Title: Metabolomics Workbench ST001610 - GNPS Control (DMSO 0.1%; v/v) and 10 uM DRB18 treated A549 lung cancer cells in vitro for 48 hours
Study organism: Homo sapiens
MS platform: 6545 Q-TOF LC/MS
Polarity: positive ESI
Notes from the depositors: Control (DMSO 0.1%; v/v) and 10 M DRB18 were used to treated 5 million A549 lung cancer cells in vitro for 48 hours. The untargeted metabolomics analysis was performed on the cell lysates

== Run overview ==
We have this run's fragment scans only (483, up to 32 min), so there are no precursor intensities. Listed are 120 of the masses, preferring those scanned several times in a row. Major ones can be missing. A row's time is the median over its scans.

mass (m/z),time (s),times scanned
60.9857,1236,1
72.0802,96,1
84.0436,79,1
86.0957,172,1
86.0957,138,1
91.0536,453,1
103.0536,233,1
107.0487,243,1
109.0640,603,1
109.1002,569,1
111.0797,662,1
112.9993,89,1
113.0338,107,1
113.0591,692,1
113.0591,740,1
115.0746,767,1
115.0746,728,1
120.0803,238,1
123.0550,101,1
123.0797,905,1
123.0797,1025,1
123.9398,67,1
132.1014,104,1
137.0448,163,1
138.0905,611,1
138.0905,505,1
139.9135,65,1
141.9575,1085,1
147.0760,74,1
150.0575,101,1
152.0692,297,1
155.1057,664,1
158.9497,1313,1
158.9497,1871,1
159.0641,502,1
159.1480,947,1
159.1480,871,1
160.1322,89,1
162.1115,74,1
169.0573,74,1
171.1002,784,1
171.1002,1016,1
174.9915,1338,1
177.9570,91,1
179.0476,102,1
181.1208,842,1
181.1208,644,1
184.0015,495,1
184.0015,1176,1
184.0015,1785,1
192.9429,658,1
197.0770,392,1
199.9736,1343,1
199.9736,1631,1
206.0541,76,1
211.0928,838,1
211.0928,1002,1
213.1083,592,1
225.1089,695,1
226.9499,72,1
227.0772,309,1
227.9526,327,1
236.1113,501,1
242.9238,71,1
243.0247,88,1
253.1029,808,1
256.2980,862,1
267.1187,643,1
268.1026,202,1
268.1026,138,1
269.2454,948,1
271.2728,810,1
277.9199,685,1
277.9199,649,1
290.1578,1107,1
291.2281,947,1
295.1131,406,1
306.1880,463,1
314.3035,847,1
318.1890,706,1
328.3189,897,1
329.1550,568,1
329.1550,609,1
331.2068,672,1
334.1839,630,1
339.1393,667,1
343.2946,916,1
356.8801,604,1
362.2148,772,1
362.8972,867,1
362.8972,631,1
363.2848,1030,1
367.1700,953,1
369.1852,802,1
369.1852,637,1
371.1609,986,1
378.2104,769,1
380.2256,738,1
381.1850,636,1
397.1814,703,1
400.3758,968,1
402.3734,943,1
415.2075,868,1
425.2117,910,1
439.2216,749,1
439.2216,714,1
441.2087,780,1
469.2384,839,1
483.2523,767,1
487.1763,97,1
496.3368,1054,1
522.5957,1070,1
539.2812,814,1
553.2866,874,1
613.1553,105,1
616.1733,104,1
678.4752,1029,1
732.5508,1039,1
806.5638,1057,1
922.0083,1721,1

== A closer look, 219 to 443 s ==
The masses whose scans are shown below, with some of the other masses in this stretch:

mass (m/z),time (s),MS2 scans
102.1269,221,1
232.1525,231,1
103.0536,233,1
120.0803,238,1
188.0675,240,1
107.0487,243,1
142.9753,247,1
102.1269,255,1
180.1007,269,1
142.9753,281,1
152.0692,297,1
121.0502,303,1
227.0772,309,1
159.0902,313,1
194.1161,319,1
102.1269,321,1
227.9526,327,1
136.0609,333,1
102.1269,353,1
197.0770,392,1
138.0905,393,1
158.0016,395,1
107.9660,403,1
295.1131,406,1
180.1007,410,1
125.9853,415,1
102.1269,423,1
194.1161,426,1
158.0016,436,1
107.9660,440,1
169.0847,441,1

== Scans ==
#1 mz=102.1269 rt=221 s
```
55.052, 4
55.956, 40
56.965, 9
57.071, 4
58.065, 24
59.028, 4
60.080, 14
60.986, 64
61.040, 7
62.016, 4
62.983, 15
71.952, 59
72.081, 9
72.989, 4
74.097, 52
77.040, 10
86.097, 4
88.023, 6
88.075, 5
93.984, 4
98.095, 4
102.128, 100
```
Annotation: Ion C6H16N+, likely [M+H]+ of C6H15N; structure open.

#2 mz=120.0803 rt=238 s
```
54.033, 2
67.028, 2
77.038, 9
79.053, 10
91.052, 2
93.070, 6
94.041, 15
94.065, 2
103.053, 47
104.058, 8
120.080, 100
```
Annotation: Ion formula C8H10N+; adduct and structure open. This scan alone may not settle the call.

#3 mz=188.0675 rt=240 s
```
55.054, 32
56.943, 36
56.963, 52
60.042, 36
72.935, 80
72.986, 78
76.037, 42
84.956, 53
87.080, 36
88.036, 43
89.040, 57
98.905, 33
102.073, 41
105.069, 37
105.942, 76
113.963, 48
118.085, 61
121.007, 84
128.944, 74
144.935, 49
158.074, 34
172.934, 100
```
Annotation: Small ions: 55.054 C4H7+. No formula scored well. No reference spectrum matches.

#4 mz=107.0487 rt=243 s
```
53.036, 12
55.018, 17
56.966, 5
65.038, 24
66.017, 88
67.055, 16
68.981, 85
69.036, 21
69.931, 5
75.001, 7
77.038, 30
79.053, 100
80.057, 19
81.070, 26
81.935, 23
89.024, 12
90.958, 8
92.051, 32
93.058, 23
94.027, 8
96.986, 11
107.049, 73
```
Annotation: Best ion formula, uncertain: C7H7O+. The call may need more than this one scan.

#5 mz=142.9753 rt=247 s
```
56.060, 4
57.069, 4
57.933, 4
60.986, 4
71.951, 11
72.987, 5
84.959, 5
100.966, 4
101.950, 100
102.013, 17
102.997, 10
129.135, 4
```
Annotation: Reads as inorganic or metal-containing ion.

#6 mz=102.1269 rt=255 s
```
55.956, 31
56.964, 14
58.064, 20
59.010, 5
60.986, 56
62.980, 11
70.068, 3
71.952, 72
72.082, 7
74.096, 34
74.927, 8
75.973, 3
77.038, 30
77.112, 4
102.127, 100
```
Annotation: Ion C6H16N+, likely [M+H]+ of C6H15N; structure open.

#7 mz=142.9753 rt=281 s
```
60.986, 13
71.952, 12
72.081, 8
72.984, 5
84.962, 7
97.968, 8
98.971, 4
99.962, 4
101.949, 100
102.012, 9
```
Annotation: Reads as inorganic or metal-containing ion.

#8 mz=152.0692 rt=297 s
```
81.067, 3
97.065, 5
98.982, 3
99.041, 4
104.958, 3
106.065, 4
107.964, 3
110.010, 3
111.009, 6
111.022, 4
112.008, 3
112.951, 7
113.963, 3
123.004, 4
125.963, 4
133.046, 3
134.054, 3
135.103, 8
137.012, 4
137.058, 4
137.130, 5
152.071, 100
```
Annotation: Small ions: 106.065 C7H8N+, 97.065 C6H9O+. No formula scored well. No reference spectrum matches.

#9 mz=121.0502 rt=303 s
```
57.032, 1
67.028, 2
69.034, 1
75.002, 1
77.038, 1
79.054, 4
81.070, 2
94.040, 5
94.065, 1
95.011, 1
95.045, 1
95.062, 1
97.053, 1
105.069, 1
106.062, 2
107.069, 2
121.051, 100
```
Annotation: [M+H]+ of C5H4N4; best candidate, uncertain: Purine, c1ncc2nc[nH]c2n1.

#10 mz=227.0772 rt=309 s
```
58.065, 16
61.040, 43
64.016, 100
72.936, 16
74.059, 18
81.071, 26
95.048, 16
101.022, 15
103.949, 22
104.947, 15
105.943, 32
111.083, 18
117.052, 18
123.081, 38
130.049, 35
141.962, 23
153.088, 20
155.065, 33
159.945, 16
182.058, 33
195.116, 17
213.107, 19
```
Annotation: Small ions: 130.049 C5H8NO3+, 74.059 C3H8NO+, 58.065 C3H8N+. No formula scored well. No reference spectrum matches.

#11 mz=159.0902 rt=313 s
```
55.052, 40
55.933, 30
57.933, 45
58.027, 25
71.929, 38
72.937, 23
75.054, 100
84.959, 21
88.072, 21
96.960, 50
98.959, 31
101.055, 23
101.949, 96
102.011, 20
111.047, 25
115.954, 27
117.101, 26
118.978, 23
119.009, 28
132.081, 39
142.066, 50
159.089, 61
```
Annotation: No formula scored well. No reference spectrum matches.

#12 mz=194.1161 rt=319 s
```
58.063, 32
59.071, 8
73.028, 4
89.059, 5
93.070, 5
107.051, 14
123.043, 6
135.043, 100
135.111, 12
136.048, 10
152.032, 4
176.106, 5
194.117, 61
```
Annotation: Small ions: 93.070 C7H9+, 89.059 C4H9O2+. No formula scored well. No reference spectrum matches.

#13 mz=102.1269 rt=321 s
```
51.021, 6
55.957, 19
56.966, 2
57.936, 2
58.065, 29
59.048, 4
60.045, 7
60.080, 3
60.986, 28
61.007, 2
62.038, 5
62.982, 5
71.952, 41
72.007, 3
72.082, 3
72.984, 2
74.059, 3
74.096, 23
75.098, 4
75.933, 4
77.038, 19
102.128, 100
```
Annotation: Ion C6H16N+, likely [M+H]+ of C6H15N; structure open.

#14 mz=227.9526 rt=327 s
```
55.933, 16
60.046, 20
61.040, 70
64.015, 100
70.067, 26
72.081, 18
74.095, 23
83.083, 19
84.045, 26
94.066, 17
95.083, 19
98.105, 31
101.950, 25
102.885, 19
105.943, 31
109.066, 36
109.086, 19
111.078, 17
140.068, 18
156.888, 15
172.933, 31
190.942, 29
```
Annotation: No formula scored well. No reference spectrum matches.

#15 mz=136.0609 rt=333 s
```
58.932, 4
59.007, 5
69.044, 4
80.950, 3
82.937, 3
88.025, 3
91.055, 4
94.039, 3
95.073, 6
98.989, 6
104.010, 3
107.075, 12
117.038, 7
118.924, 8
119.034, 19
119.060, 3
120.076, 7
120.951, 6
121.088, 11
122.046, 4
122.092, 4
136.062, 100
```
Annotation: Best ion formula, uncertain: C4H10NO4+.

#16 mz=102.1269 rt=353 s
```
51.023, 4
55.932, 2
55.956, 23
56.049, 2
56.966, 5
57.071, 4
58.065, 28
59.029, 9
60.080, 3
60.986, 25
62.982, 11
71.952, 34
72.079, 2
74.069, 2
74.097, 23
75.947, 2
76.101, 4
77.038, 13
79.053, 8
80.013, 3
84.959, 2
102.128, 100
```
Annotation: Ion C6H16N+, likely [M+H]+ of C6H15N; structure open.

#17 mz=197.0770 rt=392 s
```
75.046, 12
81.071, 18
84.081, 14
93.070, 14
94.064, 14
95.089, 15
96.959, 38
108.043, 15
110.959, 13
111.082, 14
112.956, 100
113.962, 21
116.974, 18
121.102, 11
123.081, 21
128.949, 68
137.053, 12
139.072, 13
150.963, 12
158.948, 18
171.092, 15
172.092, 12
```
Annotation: Small ions: 81.071 C6H9+. No formula scored well. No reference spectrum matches.

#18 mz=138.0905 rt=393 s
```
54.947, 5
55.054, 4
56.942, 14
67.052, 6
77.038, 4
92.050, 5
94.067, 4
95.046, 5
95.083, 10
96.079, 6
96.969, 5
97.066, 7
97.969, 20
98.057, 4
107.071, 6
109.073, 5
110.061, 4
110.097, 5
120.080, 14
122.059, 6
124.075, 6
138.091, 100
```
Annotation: Mass differences fit H2O to 120.080, C2H2O to 96.079. Small ions: 120.080 C8H10N+, 110.097 C7H12N+, 107.071 C4H11O3+, 92.050 C6H6N+, 77.038 C6H5+, 55.054 C4H7+. Often a marker: 120.080 (phenylalanine immonium); isomers are possible. No formula scored well. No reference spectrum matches.

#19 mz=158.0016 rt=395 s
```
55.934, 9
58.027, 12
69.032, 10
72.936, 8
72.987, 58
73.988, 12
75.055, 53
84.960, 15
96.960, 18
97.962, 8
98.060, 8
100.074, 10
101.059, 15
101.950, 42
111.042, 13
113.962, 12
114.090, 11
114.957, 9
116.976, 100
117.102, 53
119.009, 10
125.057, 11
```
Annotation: No formula scored well. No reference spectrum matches.

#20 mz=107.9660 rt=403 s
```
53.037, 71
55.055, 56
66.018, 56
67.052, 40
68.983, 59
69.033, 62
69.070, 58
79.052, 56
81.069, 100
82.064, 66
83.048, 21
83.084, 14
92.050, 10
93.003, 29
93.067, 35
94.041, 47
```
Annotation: No formula scored well. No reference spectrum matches.

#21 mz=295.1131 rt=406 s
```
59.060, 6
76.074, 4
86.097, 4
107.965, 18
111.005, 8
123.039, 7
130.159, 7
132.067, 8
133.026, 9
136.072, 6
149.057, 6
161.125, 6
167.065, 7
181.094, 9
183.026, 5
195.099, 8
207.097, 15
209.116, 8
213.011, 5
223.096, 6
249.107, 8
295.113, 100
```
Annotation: Mass differences fit CH2O2 to 249.107. Small ions: 86.097 C5H12N+, 59.060 C2H7N2+. Often a marker: 86.097 (leucine or isoleucine immonium); isomers are possible. No formula scored well. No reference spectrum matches.

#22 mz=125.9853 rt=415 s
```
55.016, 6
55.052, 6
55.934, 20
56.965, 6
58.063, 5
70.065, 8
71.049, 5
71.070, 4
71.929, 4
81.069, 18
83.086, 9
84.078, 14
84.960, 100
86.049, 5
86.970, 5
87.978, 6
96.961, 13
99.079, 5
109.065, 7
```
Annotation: No formula scored well. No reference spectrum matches.

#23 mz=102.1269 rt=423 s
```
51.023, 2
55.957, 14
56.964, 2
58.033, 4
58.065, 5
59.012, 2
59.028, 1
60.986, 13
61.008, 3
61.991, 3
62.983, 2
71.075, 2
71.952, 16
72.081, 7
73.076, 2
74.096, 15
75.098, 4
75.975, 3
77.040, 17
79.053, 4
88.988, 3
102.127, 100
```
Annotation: Ion C6H16N+, likely [M+H]+ of C6H15N; structure open.

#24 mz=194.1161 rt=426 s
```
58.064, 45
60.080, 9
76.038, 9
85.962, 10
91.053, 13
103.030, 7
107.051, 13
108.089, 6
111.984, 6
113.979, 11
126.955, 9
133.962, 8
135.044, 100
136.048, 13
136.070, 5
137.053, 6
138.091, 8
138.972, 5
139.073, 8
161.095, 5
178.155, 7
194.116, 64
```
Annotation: Small ions: 76.038 C2H6NO2+, 60.080 C3H10N+. No formula scored well. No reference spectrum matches.

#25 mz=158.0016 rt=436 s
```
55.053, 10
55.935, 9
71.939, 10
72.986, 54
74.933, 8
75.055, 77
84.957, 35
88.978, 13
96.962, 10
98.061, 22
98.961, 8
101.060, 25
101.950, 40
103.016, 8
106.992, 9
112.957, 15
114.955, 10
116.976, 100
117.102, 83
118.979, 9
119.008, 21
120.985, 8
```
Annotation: No formula scored well. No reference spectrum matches.

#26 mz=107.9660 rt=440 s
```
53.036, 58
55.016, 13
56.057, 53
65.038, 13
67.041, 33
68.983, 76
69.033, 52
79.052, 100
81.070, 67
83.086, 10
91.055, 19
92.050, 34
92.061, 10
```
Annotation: No formula scored well. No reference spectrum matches.

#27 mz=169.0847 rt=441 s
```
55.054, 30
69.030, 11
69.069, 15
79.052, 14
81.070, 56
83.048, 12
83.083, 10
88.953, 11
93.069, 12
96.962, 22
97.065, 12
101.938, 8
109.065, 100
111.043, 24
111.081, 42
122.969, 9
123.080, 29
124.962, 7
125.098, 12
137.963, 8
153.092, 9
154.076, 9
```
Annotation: Mass differences fit CH2O2 to 123.080, C3H2O3 to 83.083. Small ions: 111.081 C7H11O+, 109.065 C7H9O+, 97.065 C6H9O+, 81.070 C6H9+, 69.069 C5H9+, 55.054 C4H7+. No formula scored well. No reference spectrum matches.

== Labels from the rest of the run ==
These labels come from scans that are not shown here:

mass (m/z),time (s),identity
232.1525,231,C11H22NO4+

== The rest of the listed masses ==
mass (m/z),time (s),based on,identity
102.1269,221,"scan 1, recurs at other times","probably C6H15N [M+H]+ (perhaps background, or a peak's tail)"
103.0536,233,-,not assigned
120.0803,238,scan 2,probably C8H10N+
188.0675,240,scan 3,not assigned
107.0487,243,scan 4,tentatively C7H7O+
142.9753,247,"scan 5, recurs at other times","probably an inorganic or metal-containing ion (perhaps background, or a peak's tail)"
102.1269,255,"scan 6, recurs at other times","probably C6H15N [M+H]+ (perhaps background, or a peak's tail)"
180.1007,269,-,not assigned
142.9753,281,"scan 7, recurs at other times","probably an inorganic or metal-containing ion (perhaps background, or a peak's tail)"
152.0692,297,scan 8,not assigned
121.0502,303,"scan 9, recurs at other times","tentatively Purine, C5H4N4 [M+H]+ (perhaps background, or a peak's tail)"
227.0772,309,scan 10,not assigned
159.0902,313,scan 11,not assigned
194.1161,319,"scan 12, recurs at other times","not assigned (perhaps background, or a peak's tail)"
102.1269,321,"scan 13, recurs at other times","probably C6H15N [M+H]+ (perhaps background, or a peak's tail)"
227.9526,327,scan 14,not assigned
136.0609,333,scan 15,tentatively C4H10NO4+
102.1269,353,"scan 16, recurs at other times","probably C6H15N [M+H]+ (perhaps background, or a peak's tail)"
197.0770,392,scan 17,not assigned
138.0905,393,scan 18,not assigned
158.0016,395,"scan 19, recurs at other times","not assigned (perhaps background, or a peak's tail)"
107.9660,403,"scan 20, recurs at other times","not assigned (perhaps background, or a peak's tail)"
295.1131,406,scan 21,not assigned
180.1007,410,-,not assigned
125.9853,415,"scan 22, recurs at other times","not assigned (perhaps background, or a peak's tail)"
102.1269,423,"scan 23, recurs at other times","probably C6H15N [M+H]+ (perhaps background, or a peak's tail)"
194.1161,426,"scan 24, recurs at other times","not assigned (perhaps background, or a peak's tail)"
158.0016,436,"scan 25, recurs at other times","not assigned (perhaps background, or a peak's tail)"
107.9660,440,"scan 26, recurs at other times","not assigned (perhaps background, or a peak's tail)"
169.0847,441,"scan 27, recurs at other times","not assigned (perhaps background, or a peak's tail)"